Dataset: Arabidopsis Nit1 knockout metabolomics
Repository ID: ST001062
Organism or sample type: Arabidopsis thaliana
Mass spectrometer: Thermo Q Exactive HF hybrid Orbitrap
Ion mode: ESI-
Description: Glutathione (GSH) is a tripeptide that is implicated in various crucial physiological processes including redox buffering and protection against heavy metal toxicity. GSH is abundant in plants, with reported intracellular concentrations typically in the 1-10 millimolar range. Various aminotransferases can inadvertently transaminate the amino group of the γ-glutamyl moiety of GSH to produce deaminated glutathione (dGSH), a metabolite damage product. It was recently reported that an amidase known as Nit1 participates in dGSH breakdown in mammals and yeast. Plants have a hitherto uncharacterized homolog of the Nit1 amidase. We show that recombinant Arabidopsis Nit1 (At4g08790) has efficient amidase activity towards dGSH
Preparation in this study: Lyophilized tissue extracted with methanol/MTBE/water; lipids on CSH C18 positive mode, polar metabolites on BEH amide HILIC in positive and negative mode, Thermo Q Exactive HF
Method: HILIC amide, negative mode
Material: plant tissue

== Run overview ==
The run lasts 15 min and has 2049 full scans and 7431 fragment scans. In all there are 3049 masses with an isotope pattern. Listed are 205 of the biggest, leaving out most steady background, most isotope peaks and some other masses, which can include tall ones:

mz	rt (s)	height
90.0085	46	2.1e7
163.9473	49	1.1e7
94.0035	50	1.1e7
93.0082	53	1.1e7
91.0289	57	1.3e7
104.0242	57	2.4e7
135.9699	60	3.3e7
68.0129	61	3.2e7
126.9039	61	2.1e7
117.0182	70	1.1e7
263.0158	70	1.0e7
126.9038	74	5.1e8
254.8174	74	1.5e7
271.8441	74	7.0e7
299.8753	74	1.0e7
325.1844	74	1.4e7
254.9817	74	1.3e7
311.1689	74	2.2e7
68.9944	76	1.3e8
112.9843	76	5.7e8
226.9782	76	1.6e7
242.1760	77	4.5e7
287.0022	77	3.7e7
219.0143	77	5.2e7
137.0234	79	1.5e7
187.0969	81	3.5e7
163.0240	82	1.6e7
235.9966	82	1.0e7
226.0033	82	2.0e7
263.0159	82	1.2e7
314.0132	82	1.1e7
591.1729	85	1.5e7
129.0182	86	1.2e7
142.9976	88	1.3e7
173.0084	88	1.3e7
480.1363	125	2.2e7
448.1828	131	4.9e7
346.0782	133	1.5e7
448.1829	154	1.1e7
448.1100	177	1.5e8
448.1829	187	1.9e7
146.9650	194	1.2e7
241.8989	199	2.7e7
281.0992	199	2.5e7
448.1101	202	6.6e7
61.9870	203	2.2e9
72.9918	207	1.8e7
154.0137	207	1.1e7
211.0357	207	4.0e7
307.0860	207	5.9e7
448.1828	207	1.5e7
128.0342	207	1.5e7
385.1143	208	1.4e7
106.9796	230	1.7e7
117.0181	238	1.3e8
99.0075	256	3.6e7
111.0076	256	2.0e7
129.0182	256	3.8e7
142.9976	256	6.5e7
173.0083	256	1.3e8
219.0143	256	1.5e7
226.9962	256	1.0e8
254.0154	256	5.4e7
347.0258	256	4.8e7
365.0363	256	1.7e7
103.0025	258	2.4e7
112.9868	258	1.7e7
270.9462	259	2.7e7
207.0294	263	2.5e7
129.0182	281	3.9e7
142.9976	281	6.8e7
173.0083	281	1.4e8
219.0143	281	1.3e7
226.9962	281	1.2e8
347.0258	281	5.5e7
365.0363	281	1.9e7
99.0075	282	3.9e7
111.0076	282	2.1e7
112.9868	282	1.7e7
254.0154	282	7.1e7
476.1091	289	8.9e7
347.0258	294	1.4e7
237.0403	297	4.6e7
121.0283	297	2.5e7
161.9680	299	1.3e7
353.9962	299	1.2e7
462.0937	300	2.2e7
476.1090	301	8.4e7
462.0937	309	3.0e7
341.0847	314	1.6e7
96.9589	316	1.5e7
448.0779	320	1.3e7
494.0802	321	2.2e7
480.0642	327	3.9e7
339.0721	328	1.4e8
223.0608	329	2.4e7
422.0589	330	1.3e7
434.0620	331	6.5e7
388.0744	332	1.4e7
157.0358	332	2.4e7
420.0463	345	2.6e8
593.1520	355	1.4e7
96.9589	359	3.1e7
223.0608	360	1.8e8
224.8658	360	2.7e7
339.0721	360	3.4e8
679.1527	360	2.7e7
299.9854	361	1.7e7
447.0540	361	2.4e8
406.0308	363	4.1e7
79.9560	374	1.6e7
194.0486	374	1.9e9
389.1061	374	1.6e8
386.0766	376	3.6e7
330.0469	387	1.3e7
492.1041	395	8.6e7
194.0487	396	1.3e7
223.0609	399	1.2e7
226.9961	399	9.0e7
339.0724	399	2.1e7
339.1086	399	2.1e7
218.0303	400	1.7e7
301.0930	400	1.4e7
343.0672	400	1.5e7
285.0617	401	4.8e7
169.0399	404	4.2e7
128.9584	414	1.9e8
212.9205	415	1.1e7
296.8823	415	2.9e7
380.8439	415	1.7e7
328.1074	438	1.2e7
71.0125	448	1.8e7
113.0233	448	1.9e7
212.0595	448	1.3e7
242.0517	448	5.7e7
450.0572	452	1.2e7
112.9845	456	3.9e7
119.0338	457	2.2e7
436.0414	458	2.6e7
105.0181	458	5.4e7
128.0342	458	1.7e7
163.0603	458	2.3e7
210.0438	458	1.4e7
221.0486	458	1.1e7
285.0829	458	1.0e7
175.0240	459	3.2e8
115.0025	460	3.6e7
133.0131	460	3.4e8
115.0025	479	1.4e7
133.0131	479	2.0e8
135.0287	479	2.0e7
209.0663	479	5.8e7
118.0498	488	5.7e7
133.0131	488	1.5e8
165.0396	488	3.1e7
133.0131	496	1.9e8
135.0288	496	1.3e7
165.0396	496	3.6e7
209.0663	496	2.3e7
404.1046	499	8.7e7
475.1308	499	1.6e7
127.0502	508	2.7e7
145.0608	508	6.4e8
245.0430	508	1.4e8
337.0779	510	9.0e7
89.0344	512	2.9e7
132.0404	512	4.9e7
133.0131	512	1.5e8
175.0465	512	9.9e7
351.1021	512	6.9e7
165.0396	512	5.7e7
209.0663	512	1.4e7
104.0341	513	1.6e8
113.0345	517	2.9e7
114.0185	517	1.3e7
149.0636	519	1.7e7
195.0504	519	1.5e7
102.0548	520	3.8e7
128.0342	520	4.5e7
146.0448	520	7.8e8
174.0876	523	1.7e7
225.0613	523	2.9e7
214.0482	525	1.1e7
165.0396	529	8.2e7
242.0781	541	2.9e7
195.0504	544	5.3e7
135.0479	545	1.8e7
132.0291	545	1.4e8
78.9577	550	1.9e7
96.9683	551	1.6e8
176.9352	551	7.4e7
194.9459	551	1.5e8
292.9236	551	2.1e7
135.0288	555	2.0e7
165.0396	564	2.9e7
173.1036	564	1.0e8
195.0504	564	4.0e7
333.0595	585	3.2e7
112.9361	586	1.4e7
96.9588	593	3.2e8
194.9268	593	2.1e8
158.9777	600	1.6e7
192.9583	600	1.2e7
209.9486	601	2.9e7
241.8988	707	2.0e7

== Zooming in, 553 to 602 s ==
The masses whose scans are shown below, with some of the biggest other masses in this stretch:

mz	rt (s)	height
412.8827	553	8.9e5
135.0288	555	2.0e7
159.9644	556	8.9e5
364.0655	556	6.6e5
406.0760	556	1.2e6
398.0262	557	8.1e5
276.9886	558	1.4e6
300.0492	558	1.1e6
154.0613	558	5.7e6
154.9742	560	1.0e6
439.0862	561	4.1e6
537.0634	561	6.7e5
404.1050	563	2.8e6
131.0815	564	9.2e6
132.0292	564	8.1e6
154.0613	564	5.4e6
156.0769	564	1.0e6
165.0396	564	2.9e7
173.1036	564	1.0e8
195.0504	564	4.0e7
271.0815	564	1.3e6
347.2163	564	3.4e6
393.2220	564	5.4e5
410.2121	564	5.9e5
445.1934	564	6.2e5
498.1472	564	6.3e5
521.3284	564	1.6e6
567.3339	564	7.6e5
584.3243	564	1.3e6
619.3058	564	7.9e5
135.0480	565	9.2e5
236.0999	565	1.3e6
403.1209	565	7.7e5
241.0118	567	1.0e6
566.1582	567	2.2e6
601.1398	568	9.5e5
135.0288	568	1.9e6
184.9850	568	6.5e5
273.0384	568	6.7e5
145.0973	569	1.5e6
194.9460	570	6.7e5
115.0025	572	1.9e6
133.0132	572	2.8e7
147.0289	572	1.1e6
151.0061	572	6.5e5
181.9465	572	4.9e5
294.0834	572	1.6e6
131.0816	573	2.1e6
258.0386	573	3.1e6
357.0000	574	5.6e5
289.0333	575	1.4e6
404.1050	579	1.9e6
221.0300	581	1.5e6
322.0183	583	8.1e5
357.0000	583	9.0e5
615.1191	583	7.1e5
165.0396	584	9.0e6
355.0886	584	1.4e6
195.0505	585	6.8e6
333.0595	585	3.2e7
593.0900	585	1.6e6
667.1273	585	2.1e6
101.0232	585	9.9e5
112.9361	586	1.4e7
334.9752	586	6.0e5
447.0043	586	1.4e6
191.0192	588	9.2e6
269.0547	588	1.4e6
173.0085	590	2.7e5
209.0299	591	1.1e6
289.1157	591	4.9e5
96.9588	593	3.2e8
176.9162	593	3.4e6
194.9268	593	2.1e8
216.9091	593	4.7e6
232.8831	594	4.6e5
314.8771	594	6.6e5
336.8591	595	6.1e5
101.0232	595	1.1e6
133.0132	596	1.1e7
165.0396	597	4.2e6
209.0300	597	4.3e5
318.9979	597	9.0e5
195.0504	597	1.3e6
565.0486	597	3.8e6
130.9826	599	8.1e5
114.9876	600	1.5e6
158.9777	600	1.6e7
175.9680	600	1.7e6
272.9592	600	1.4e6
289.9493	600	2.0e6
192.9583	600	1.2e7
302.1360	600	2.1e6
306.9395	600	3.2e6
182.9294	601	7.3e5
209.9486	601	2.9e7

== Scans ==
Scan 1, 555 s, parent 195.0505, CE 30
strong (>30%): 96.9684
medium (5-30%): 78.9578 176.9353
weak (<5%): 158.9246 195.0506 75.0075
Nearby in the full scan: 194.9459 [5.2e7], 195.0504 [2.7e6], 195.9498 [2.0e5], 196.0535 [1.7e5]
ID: Tentative composition C6H11O7-. Much of the strong signal is not assigned to this ion. The spectrum may be mixed.

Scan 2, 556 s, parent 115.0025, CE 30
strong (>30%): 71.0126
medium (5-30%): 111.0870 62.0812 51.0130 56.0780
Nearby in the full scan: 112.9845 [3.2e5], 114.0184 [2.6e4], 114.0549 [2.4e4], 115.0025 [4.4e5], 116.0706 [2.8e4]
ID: Neutral losses: CO2 to 71.0126. Small ions: 71.0126 C3H3O2-. No confident formula. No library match.

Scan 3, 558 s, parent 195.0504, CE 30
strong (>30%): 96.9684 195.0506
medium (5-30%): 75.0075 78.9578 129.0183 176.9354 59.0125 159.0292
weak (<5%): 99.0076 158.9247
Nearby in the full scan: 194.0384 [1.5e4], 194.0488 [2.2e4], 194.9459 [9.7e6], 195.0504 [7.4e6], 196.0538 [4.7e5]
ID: Likely Gluconic acid, O=C(O)C(O)C(O)C(O)C(O)CO or a close isomer (C6H12O7, [M-H]-). Much of the strong signal is not assigned to this ion. The spectrum may be mixed.

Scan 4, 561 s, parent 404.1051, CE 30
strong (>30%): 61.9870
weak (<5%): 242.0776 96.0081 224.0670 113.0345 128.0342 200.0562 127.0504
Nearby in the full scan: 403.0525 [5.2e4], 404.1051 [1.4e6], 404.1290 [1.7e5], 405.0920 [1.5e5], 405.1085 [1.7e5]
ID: No confident formula. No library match.

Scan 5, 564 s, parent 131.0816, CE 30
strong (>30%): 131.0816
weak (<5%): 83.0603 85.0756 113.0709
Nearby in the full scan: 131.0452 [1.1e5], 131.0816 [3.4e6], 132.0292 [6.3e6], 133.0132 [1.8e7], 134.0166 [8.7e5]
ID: Ion formula C5H11N2O2-; adduct and structure open. Likely class: Carboxylic acids and derivatives.
Peak assignments: m/z 131.0816 precursor; m/z 113.0709 C5H9N2O- (H2O lost); m/z 85.0756 C4H9N2- (CH2O2 lost); m/z 83.0603 C4H7N2- (CH4O2 lost)

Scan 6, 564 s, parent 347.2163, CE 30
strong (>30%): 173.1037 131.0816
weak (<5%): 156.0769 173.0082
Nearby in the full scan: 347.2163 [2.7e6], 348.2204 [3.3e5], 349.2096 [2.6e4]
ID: Ion formula C12H27N8O4-; adduct and structure open.
Peak assignments: m/z 173.1037 C6H13N4O2- (C6H14N4O2 lost); m/z 156.0769 C6H10N3O2- (C6H17N5O2 lost); m/z 131.0816 C5H11N2O2-

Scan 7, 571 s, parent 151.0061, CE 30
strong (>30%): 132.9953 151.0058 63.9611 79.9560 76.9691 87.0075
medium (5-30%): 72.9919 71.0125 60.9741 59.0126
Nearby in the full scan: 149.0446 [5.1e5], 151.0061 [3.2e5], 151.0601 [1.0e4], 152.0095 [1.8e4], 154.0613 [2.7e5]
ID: Tentative composition C4H7O4S-.
Peak assignments: m/z 151.0058 precursor; m/z 132.9953 C4H5O3S- (H2O lost); m/z 87.0075 C3H3O3- (CH4OS lost); m/z 76.9691 CHO2S- (C3H6O2 lost); m/z 72.9919 C2HO3- (C2H6OS lost); m/z 71.0125 C3H3O2- (CH4O2S lost); m/z 60.9741 CHOS- (C3H6O3 lost); m/z 59.0126 C2H3O2- (C2H4O2S lost)

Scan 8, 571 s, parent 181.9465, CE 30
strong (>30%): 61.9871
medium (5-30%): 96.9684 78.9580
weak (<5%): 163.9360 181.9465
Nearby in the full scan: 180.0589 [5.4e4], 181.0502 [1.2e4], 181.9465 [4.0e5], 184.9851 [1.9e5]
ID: Likely inorganic or metal-containing ion.

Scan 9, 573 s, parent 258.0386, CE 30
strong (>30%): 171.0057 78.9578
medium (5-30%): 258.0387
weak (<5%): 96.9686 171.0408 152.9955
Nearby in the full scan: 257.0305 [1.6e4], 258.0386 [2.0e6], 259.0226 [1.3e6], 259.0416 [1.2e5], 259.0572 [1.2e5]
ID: Ion formula C6H13NO8P-; adduct and structure open.
Peak assignments: m/z 258.0387 precursor; m/z 171.0057 C3H8O6P- (C3H5NO2 lost); m/z 78.9578 O3P- (C6H13NO5 lost)

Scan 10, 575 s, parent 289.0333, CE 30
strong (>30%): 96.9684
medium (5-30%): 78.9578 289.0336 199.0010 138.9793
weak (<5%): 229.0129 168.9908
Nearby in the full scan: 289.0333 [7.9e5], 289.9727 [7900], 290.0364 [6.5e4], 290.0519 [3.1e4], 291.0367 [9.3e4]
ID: Ion C7H14O10P-, likely [M-H]- of C7H15O10P; structure open.
Peak assignments: m/z 289.0336 precursor; m/z 199.0010 C4H8O7P- (C3H6O3 lost); m/z 138.9793 C2H4O5P- (C5H10O5 lost); m/z 96.9684 H2O4P- (C7H12O6 lost); m/z 78.9578 O3P-
Possible structures for C7H15O10P [M-H]- (probability): 0.11 O=CC(O)C(O)C(O)C(O)C(O)COP(=O)(O)O; 0.06 O=P(O)(O)OCC1OC(O)(CO)C(O)C(O)C1O; 0.83 not listed

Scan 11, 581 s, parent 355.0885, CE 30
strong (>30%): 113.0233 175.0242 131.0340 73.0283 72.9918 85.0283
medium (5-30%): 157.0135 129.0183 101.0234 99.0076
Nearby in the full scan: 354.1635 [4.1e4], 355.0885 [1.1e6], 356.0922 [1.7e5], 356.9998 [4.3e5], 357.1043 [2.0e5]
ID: Ion C12H19O12-, likely [M-H]- of C12H20O12; structure open.
Peak assignments: m/z 175.0242 C6H7O6- (C6H12O6 lost); m/z 157.0135 C6H5O5- (C6H14O7 lost); m/z 131.0340 C5H7O4-; m/z 129.0183 C5H5O4-; m/z 113.0233 C5H5O3-; m/z 101.0234 C4H5O3-; m/z 99.0076 C4H3O3-; m/z 85.0283 C4H5O2-; m/z 73.0283 C3H5O2-; m/z 72.9918 C2HO3-

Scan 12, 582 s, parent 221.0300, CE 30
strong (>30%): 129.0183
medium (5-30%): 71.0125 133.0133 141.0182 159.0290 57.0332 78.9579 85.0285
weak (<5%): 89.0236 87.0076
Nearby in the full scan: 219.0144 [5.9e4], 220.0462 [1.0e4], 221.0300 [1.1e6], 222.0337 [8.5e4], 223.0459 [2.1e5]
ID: Ion formula C7H9O8-; adduct and structure open.
Peak assignments: m/z 159.0290 C6H7O5- (CH2O3 lost); m/z 141.0182 C6H5O4- (CH4O4 lost); m/z 133.0133 C4H5O5- (C3H4O3 lost); m/z 129.0183 C5H5O4- (C2H4O4 lost); m/z 89.0236 C3H5O3- (C4H4O5 lost); m/z 85.0285 C4H5O2- (C3H4O6 lost); m/z 71.0125 C3H3O2- (C4H6O6 lost); m/z 57.0332 C3H5O- (C4H4O7 lost)

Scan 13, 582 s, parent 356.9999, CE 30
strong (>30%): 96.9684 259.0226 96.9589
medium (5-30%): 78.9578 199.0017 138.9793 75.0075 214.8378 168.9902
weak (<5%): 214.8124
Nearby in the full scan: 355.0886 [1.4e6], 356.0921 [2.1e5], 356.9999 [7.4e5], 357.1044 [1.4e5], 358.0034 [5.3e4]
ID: Ion formula C6H15O13P2-; adduct and structure open.
Peak assignments: m/z 168.9902 C3H6O6P- (C3H9O7P lost); m/z 138.9793 C2H4O5P-; m/z 96.9684 H2O4P-; m/z 78.9578 O3P-; m/z 75.0075 C2H3O3-

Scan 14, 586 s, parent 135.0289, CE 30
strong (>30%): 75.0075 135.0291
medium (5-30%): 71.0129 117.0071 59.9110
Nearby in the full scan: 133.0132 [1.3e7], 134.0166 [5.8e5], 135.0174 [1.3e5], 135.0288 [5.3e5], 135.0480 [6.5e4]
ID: Ion formula C4H7O5-; adduct and structure open. A better scan would help confirm this.
Peak assignments: m/z 135.0291 precursor; m/z 75.0075 C2H3O3- (C2H4O2 lost); m/z 71.0129 C3H3O2- (CH2O2 + H2O lost)

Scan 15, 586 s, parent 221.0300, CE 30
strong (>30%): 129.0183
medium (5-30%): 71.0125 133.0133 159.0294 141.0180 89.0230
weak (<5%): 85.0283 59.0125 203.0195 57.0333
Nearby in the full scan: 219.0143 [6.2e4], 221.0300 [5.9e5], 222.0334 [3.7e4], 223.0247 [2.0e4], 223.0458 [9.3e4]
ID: Ion formula C7H9O8-; adduct and structure open.
Peak assignments: m/z 159.0294 C6H7O5- (CH2O3 lost); m/z 141.0180 C6H5O4- (CH4O4 lost); m/z 133.0133 C4H5O5- (C3H4O3 lost); m/z 129.0183 C5H5O4- (C2H4O4 lost); m/z 89.0230 C3H5O3- (C4H4O5 lost); m/z 85.0283 C4H5O2- (C3H4O6 lost); m/z 71.0125 C3H3O2- (C4H6O6 lost); m/z 59.0125 C2H3O2- (C5H6O6 lost); m/z 57.0333 C3H5O- (C4H4O7 lost)

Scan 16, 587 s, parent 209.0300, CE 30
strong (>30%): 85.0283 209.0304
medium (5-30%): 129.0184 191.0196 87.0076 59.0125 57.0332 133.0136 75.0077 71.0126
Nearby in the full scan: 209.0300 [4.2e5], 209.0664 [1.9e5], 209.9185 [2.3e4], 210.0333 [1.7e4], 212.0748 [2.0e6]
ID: Mucic acid, C6H10O8, [M-H]-, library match (level 2). SMILES O=C(O)C(O)C(O)C(O)C(O)C(=O)O.
Peak assignments: m/z 209.0304 precursor; m/z 133.0136 C4H5O5- from *C(O)C(O)C(O)C(=O)O; m/z 129.0184 C5H5O4- (CH4O4 lost); m/z 87.0076 C3H3O3- (C3H6O5 lost); m/z 85.0283 C4H5O2- (C2H4O6 lost); m/z 75.0077 C2H3O3- (C4H6O5 lost); m/z 71.0126 C3H3O2- (C3H6O6 lost); m/z 59.0125 C2H3O2- acetate or sugar cross-ring ion; m/z 57.0332 C3H5O- (C3H4O7 lost)

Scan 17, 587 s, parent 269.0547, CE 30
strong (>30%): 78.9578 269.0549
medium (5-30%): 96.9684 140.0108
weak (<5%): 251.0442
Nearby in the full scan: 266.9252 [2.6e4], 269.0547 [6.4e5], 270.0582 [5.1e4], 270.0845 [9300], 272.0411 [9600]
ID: Ion C7H14N2O7P-, likely [M-H]- of C7H15N2O7P; structure open.
Peak assignments: m/z 269.0549 precursor; m/z 140.0108 C2H7NO4P- (C5H7NO3 lost); m/z 96.9684 H2O4P- (C7H12N2O3 lost); m/z 78.9578 O3P- (C7H14N2O4 lost)
Possible structures for C7H15N2O7P [M-H]- (probability): 0.18 NC(CCC(=O)NCCOP(=O)(O)O)C(=O)O (in silico); 0.82 not listed

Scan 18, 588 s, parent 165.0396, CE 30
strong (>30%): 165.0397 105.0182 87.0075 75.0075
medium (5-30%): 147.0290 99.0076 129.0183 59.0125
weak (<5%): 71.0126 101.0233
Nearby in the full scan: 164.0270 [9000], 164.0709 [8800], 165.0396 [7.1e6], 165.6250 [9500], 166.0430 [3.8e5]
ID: Ion formula C5H9O6-; adduct and structure open. Likely class: Organooxygen compounds.
Peak assignments: m/z 165.0397 precursor; m/z 147.0290 C5H7O5- (H2O lost); m/z 129.0183 C5H5O4- (2 H2O lost); m/z 105.0182 C3H5O4- (C2H4O2 lost); m/z 101.0233 C4H5O3- (CH2O2 + H2O lost); m/z 99.0076 C4H3O3-; m/z 87.0075 C3H3O3- (C2H6O3 lost); m/z 75.0075 C2H3O3- (C3H6O3 lost); m/z 71.0126 C3H3O2- (C2H6O4 lost); m/z 59.0125 C2H3O2- (C3H6O4 lost)

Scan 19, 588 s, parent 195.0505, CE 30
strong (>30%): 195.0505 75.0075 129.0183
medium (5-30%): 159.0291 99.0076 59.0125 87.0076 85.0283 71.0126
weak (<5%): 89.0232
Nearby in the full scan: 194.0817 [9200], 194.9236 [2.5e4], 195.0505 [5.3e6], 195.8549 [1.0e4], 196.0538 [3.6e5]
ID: Tentative: Gluconic acid (C6H12O7, [M-H]-), O=C(O)C(O)C(O)C(O)C(O)CO, or a close isomer. Regioisomers cannot be ruled out by MS2.
Peak assignments: m/z 195.0505 precursor; m/z 159.0291 C6H7O5- (2 H2O lost); m/z 129.0183 C5H5O4-; m/z 99.0076 C4H3O3-; m/z 89.0232 C3H5O3- (C3H6O4 lost); m/z 87.0076 C3H3O3- (C3H8O4 lost); m/z 85.0283 C4H5O2- (C2H6O5 lost); m/z 75.0075 C2H3O3- (C4H8O4 lost); m/z 71.0126 C3H3O2- (C3H8O5 lost); m/z 59.0125 C2H3O2- (C4H8O5 lost)

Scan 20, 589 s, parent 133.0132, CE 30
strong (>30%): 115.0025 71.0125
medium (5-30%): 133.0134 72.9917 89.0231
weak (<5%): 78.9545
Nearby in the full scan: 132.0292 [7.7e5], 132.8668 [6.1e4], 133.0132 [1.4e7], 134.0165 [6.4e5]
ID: Ion formula C4H5O5-; adduct and structure open.
Peak assignments: m/z 133.0134 precursor; m/z 115.0025 C4H3O4- (H2O lost); m/z 89.0231 C3H5O3- (CO2 lost); m/z 72.9917 C2HO3- (C2H4O2 lost); m/z 71.0125 C3H3O2- (CH2O3 lost)

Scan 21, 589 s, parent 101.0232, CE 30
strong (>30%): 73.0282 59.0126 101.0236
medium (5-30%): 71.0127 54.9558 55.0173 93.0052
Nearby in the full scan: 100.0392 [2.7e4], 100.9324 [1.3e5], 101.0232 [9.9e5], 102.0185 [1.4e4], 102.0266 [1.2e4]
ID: Ion formula C4H5O3-; adduct and structure open.
Peak assignments: m/z 101.0236 precursor; m/z 73.0282 C3H5O2- (CO lost); m/z 71.0127 C3H3O2- (CH2O lost); m/z 59.0126 C2H3O2- (C2H2O lost); m/z 55.0173 C3H3O- (CH2O2 lost)

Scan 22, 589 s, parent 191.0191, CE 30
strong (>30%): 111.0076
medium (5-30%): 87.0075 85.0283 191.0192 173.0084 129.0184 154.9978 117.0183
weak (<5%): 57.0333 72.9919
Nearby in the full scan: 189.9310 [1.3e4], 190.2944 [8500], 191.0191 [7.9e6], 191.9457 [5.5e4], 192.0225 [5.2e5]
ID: Level 2: Citric acid | C6H8O7 | [M-H]- | O=C(O)CC(O)(CC(=O)O)C(=O)O.
Peak assignments: m/z 191.0192 precursor; m/z 173.0084 C6H5O6- (H2O lost); m/z 129.0184 C5H5O4- (CH2O3 lost); m/z 111.0076 C5H3O3- (CH4O4 lost); m/z 87.0075 C3H3O3- (C3H4O4 lost); m/z 85.0283 C4H5O2- (C2H2O5 lost); m/z 57.0333 C3H5O- (C3H2O6 lost)

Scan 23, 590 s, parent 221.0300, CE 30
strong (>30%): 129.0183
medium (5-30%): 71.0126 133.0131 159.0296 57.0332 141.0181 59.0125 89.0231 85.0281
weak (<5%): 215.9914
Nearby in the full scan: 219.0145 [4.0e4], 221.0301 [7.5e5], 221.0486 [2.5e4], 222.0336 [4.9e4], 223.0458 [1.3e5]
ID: Ion formula C7H9O8-; adduct and structure open.
Peak assignments: m/z 159.0296 C6H7O5- (CH2O3 lost); m/z 141.0181 C6H5O4- (CH4O4 lost); m/z 133.0131 C4H5O5- (C3H4O3 lost); m/z 129.0183 C5H5O4- (C2H4O4 lost); m/z 89.0231 C3H5O3- (C4H4O5 lost); m/z 85.0281 C4H5O2- (C3H4O6 lost); m/z 71.0126 C3H3O2- (C4H6O6 lost); m/z 59.0125 C2H3O2- (C5H6O6 lost); m/z 57.0332 C3H5O- (C4H4O7 lost)

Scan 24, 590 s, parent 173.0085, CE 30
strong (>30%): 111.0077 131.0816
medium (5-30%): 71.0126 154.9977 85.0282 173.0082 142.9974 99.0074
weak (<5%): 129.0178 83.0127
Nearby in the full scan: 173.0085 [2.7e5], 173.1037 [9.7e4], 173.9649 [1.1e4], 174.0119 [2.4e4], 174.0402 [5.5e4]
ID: Ion formula C6H5O6-; adduct and structure open.
Peak assignments: m/z 173.0082 precursor; m/z 142.9974 C5H3O5- (CH2O lost); m/z 129.0178 C5H5O4- (CO2 lost); m/z 111.0077 C5H3O3- (CH2O3 lost); m/z 99.0074 C4H3O3- (C2H2O3 lost); m/z 85.0282 C4H5O2- (C2O4 lost); m/z 71.0126 C3H3O2- (C3H2O4 lost)

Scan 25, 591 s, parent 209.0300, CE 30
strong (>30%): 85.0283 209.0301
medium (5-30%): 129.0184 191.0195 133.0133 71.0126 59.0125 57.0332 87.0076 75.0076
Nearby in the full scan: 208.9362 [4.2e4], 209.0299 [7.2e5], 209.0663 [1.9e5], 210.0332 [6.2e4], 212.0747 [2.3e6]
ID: Level 2: Mucic acid | C6H10O8 | [M-H]- | O=C(O)C(O)C(O)C(O)C(O)C(=O)O.
Peak assignments: m/z 209.0301 precursor; m/z 133.0133 C4H5O5- from *C(O)C(O)C(O)C(=O)O; m/z 129.0184 C5H5O4- (CH4O4 lost); m/z 87.0076 C3H3O3- (C3H6O5 lost); m/z 85.0283 C4H5O2- (C2H4O6 lost); m/z 75.0076 C2H3O3- (C4H6O5 lost); m/z 71.0126 C3H3O2- (C3H6O6 lost); m/z 59.0125 C2H3O2- acetate or sugar cross-ring ion; m/z 57.0332 C3H5O- (C3H4O7 lost)

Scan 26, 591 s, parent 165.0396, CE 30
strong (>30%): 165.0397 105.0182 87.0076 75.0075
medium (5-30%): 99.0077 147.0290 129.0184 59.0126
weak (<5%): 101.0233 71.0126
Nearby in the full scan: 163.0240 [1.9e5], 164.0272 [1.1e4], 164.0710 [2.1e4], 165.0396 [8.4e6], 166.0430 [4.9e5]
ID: Ion formula C5H9O6-; adduct and structure open. Likely class: Organooxygen compounds.
Peak assignments: m/z 165.0397 precursor; m/z 147.0290 C5H7O5- (H2O lost); m/z 129.0184 C5H5O4- (2 H2O lost); m/z 105.0182 C3H5O4- (C2H4O2 lost); m/z 101.0233 C4H5O3- (CH2O2 + H2O lost); m/z 99.0077 C4H3O3-; m/z 87.0076 C3H3O3- (C2H6O3 lost); m/z 75.0075 C2H3O3- (C3H6O3 lost); m/z 71.0126 C3H3O2- (C2H6O4 lost); m/z 59.0126 C2H3O2- (C3H6O4 lost)

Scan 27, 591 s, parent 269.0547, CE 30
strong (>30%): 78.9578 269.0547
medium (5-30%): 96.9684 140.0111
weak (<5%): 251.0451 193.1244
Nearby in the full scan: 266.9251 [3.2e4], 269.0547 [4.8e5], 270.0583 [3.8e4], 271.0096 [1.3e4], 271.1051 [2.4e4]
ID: Ion C7H14N2O7P-, likely [M-H]- of C7H15N2O7P; structure open.
Peak assignments: m/z 269.0547 precursor; m/z 140.0111 C2H7NO4P- (C5H7NO3 lost); m/z 96.9684 H2O4P- (C7H12N2O3 lost); m/z 78.9578 O3P- (C7H14N2O4 lost)
Possible structures for C7H15N2O7P [M-H]- (probability): 0.18 NC(CCC(=O)NCCOP(=O)(O)O)C(=O)O (in silico); 0.82 not listed

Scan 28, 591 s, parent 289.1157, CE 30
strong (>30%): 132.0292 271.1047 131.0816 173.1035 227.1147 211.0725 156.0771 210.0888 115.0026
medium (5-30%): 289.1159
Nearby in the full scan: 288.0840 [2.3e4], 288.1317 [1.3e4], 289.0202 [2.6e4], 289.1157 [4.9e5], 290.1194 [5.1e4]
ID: [M-H]-, C10H18N4O6, N=C(NCCCC(N)C(=O)O)NC(CC(=O)O)C(=O)O, Argininosuccinic acid [level 2].
Peak assignments: m/z 289.1159 precursor; m/z 173.1035 C6H13N4O2- from *NC(=N)NCCCC(N)C(=O)O; m/z 156.0771 C6H10N3O2- from *C(=N)NCCCC(N)C(=O)O; m/z 132.0292 C4H6NO4- from *NC(CC(=O)O)C(=O)O; m/z 131.0816 C5H11N2O2- from *NCCCC(N)C(=O)O; m/z 115.0026 C4H3O4- from *C(CC(=O)O)C(=O)O

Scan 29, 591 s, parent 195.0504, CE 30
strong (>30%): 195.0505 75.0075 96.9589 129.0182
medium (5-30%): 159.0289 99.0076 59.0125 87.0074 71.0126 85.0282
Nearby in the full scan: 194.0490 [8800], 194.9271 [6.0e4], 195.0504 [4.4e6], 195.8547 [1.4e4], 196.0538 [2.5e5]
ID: Tentative: Gluconic acid (C6H12O7, [M-H]-), C(=O)(O)C(O)C(O)C(O)C(O)CO, or a close isomer.
Peak assignments: m/z 195.0505 precursor; m/z 159.0289 C6H7O5- (2 H2O lost); m/z 129.0182 C5H5O4-; m/z 99.0076 C4H3O3-; m/z 87.0074 C3H3O3- (C3H8O4 lost); m/z 85.0282 C4H5O2- (C2H6O5 lost); m/z 75.0075 C2H3O3- (C4H8O4 lost); m/z 71.0126 C3H3O2- (C3H8O5 lost); m/z 59.0125 C2H3O2- (C4H8O5 lost)

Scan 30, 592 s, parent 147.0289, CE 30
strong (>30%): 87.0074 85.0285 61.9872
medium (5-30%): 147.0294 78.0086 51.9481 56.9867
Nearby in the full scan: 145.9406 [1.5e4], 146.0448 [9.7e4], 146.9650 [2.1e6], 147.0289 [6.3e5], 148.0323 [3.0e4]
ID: Ion formula C5H7O5-; adduct and structure open. May be an in-source fragment.
Peak assignments: m/z 147.0294 precursor; m/z 87.0074 C3H3O3- (C2H4O2 lost); m/z 85.0285 C4H5O2- (CH2O3 lost)

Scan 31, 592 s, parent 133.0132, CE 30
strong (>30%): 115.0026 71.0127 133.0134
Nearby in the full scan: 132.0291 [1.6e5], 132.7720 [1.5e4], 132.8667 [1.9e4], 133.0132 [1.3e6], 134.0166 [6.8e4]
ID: Ion formula C4H5O5-; adduct and structure open.
Peak assignments: m/z 133.0134 precursor; m/z 115.0026 C4H3O4- (H2O lost); m/z 71.0127 C3H3O2- (CH2O3 lost)

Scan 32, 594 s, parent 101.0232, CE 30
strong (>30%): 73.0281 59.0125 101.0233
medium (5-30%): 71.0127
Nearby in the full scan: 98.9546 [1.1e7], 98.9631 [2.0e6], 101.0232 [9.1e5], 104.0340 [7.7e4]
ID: Ion formula C4H5O3-; adduct and structure open.
Peak assignments: m/z 101.0233 precursor; m/z 73.0281 C3H5O2- (CO lost); m/z 71.0127 C3H3O2- (CH2O lost); m/z 59.0125 C2H3O2- (C2H2O lost)

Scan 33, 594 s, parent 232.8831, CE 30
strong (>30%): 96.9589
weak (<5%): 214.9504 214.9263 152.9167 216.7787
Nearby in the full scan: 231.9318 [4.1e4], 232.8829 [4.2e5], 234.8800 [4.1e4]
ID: Likely inorganic or metal-containing ion.

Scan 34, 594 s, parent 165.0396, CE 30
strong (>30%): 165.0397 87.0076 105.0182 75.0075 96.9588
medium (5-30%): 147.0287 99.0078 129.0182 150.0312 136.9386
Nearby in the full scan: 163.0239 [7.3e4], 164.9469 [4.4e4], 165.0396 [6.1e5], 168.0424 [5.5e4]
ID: Tentative composition C5H9O6-.
Peak assignments: m/z 165.0397 precursor; m/z 147.0287 C5H7O5- (H2O lost); m/z 129.0182 C5H5O4- (2 H2O lost); m/z 105.0182 C3H5O4- (C2H4O2 lost); m/z 99.0078 C4H3O3-; m/z 87.0076 C3H3O3- (C2H6O3 lost); m/z 75.0075 C2H3O3- (C3H6O3 lost)

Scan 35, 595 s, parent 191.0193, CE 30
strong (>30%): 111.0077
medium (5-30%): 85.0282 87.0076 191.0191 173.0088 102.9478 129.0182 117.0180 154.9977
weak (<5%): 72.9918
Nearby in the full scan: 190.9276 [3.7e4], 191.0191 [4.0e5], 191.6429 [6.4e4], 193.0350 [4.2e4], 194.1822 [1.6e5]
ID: Citric acid, C6H8O7, [M-H]-, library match (level 2). SMILES O=C(O)CC(O)(CC(=O)O)C(=O)O.
Peak assignments: m/z 191.0191 precursor; m/z 173.0088 C6H5O6- (H2O lost); m/z 129.0182 C5H5O4- (CH2O3 lost); m/z 111.0077 C5H3O3- (CH4O4 lost); m/z 87.0076 C3H3O3- (C3H4O4 lost); m/z 85.0282 C4H5O2- (C2H2O5 lost)

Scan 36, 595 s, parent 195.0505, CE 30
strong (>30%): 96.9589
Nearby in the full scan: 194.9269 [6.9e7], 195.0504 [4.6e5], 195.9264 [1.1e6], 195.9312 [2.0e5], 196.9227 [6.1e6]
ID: Ion formula C6H11O7-; adduct and structure open. A better scan would help confirm this. Much of the strong signal is not assigned to this ion. The spectrum may be mixed.

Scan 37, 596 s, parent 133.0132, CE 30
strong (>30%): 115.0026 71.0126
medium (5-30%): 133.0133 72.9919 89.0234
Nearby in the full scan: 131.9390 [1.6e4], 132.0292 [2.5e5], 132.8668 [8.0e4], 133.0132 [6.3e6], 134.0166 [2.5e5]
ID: Ion formula C4H5O5-; adduct and structure open.
Peak assignments: m/z 133.0133 precursor; m/z 115.0026 C4H3O4- (H2O lost); m/z 89.0234 C3H5O3- (CO2 lost); m/z 72.9919 C2HO3- (C2H4O2 lost); m/z 71.0126 C3H3O2- (CH2O3 lost)

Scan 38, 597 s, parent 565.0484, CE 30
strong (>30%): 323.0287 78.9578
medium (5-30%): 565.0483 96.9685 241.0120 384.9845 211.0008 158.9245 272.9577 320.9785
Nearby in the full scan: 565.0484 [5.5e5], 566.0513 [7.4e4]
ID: C15H24N2O17P2, seen as [M-H]-. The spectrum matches Uridine diphosphate glucose, OC1C(O)C(CO)OC(OP(=O)(O)OP(=O)(O)OCC2OC(n3ccc(O)nc3=O)C(O)C2O)C1O (MSI level 2). Regioisomers cannot be ruled out by MS2.
Peak assignments: m/z 565.0483 precursor; m/z 96.9685 H2O4P-; m/z 78.9578 O3P-

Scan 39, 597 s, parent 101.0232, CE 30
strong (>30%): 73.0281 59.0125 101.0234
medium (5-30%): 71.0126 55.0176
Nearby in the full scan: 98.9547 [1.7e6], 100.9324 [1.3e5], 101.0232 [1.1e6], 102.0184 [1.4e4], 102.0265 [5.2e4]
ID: Ion formula C4H5O3-; adduct and structure open.
Peak assignments: m/z 101.0234 precursor; m/z 73.0281 C3H5O2- (CO lost); m/z 71.0126 C3H3O2- (CH2O lost); m/z 59.0125 C2H3O2- (C2H2O lost); m/z 55.0176 C3H3O- (CH2O2 lost)

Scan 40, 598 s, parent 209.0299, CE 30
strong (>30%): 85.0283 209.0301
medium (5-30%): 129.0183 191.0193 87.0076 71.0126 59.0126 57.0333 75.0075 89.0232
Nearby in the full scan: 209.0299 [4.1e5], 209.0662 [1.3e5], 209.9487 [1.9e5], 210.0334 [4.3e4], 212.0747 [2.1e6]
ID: Mucic acid, C6H10O8, [M-H]-, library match (level 2). SMILES O=C(O)C(O)C(O)C(O)C(O)C(=O)O.
Peak assignments: m/z 209.0301 precursor; m/z 191.0193 C6H7O7- (H2O lost); m/z 129.0183 C5H5O4- (CH4O4 lost); m/z 89.0232 C3H5O3- (C3H4O5 lost); m/z 87.0076 C3H3O3- (C3H6O5 lost); m/z 85.0283 C4H5O2- (C2H4O6 lost); m/z 75.0075 C2H3O3- (C4H6O5 lost); m/z 71.0126 C3H3O2- (C3H6O6 lost); m/z 59.0126 C2H3O2- acetate or sugar cross-ring ion; m/z 57.0333 C3H5O- (C3H4O7 lost)

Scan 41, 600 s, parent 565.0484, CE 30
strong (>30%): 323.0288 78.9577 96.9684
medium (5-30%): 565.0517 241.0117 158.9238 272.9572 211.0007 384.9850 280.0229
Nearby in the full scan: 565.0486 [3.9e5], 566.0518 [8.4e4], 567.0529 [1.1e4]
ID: Level 2: Uridine diphosphate glucose | C15H24N2O17P2 | [M-H]- | O=c1nc(O)ccn1C1OC(COP(=O)(O)OP(=O)(O)OC2OC(CO)C(O)C(O)C2O)C(O)C1O A positional isomer or stereoisomer could give the same spectrum.
Peak assignments: m/z 96.9684 H2O4P-; m/z 78.9577 O3P-

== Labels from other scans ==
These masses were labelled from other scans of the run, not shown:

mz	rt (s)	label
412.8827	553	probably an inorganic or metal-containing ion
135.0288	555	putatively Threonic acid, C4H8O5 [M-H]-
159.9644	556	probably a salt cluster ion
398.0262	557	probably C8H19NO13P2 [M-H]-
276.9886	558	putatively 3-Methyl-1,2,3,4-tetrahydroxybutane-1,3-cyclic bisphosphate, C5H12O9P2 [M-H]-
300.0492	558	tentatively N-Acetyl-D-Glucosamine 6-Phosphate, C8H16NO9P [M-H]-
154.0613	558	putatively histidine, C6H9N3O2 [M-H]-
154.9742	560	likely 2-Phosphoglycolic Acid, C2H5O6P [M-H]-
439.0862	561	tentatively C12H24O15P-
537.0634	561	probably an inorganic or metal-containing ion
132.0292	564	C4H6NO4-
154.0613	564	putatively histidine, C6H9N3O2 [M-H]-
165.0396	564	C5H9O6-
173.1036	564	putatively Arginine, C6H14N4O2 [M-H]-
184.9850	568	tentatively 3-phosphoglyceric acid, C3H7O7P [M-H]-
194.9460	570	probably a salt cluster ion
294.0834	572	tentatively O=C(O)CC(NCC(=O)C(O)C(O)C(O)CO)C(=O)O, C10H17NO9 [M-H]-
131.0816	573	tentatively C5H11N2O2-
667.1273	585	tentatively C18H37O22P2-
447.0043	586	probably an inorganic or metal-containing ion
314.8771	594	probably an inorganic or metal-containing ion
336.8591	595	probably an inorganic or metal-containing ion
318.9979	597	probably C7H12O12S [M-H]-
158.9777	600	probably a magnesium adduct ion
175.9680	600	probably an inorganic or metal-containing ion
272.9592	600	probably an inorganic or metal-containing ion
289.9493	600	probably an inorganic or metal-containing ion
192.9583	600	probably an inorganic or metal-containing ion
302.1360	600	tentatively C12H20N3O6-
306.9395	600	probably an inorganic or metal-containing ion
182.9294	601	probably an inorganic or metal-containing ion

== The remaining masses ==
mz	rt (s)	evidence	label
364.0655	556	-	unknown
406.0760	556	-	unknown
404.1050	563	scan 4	unknown
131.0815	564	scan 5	C5H11N2O2-
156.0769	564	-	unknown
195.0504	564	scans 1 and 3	likely Gluconic acid or an isomer, C6H12O7 [M-H]- (the spectrum may be mixed)
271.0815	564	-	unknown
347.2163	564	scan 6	C12H27N8O4-, which with 393.2220 and 410.2121 fits [M-H]- of C12H28N8O4
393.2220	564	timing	probably [M+HCOO]- of the molecule that gives 347.2163 (C12H28N8O4)
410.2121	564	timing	probably [M+NO3]- of the molecule that gives 347.2163 (C12H28N8O4)
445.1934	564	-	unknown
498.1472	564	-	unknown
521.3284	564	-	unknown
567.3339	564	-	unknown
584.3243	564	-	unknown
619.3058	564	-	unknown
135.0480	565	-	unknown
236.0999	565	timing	probably [M+NO3]- of the molecule that gives 173.1036 (putatively Arginine)
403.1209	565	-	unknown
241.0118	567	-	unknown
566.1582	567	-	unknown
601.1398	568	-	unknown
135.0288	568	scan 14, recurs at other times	probably C4H7O5- (perhaps background, or a peak's tail)
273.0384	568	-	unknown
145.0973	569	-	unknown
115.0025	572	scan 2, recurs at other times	unknown (perhaps background, or a peak's tail)
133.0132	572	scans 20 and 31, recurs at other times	C4H5O5- (perhaps background, or a peak's tail)
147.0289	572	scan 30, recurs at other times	probably C5H7O5- (perhaps background, or a peak's tail)
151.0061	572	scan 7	tentatively C4H7O4S-
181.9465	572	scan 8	probably an inorganic or metal-containing ion
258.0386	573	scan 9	C6H13NO8P-
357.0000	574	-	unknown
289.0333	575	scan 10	probably C7H15O10P [M-H]-
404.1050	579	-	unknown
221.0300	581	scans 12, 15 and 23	C7H9O8-
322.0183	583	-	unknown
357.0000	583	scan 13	C6H15O13P2-
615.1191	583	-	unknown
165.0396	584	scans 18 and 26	C5H9O6-
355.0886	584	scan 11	probably C12H20O12 [M-H]-
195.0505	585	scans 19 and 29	tentatively Gluconic acid or an isomer, C6H12O7 [M-H]-
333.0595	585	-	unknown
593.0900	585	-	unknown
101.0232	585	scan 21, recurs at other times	C4H5O3- (perhaps background, or a peak's tail)
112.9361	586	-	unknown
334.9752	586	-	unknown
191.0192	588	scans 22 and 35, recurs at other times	putatively Citric acid, C6H8O7 [M-H]- (perhaps background, or a peak's tail)
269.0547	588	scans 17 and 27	probably C7H15N2O7P [M-H]-
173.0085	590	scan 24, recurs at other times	C6H5O6- (perhaps background, or a peak's tail)
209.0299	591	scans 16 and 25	putatively Mucic acid, C6H10O8 [M-H]-
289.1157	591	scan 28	putatively Argininosuccinic acid, C10H18N4O6 [M-H]-
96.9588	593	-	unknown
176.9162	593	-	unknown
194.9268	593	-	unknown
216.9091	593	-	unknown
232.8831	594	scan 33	probably an inorganic or metal-containing ion
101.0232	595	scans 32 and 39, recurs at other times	C4H5O3- (perhaps background, or a peak's tail)
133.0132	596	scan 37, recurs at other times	C4H5O5- (perhaps background, or a peak's tail)
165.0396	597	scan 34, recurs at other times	tentatively C5H9O6- (perhaps background, or a peak's tail)
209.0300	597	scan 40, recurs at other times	putatively Mucic acid, C6H10O8 [M-H]- (perhaps background, or a peak's tail)
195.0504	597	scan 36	probably C6H11O7- (the spectrum may be mixed)
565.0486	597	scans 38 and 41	putatively Uridine diphosphate glucose or an isomer, C15H24N2O17P2 [M-H]-
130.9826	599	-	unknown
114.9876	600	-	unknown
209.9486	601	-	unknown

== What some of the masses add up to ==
- At 564 s, 2 masses probably come from one molecule, putatively Arginine (C6H14N4O2): 173.1036 [M-H]- and 236.0999 [M+NO3]-.
- At 564 s, 3 masses probably come from one molecule, C12H28N8O4: 347.2163 [M-H]-, 393.2220 [M+HCOO]- and 410.2121 [M+NO3]-.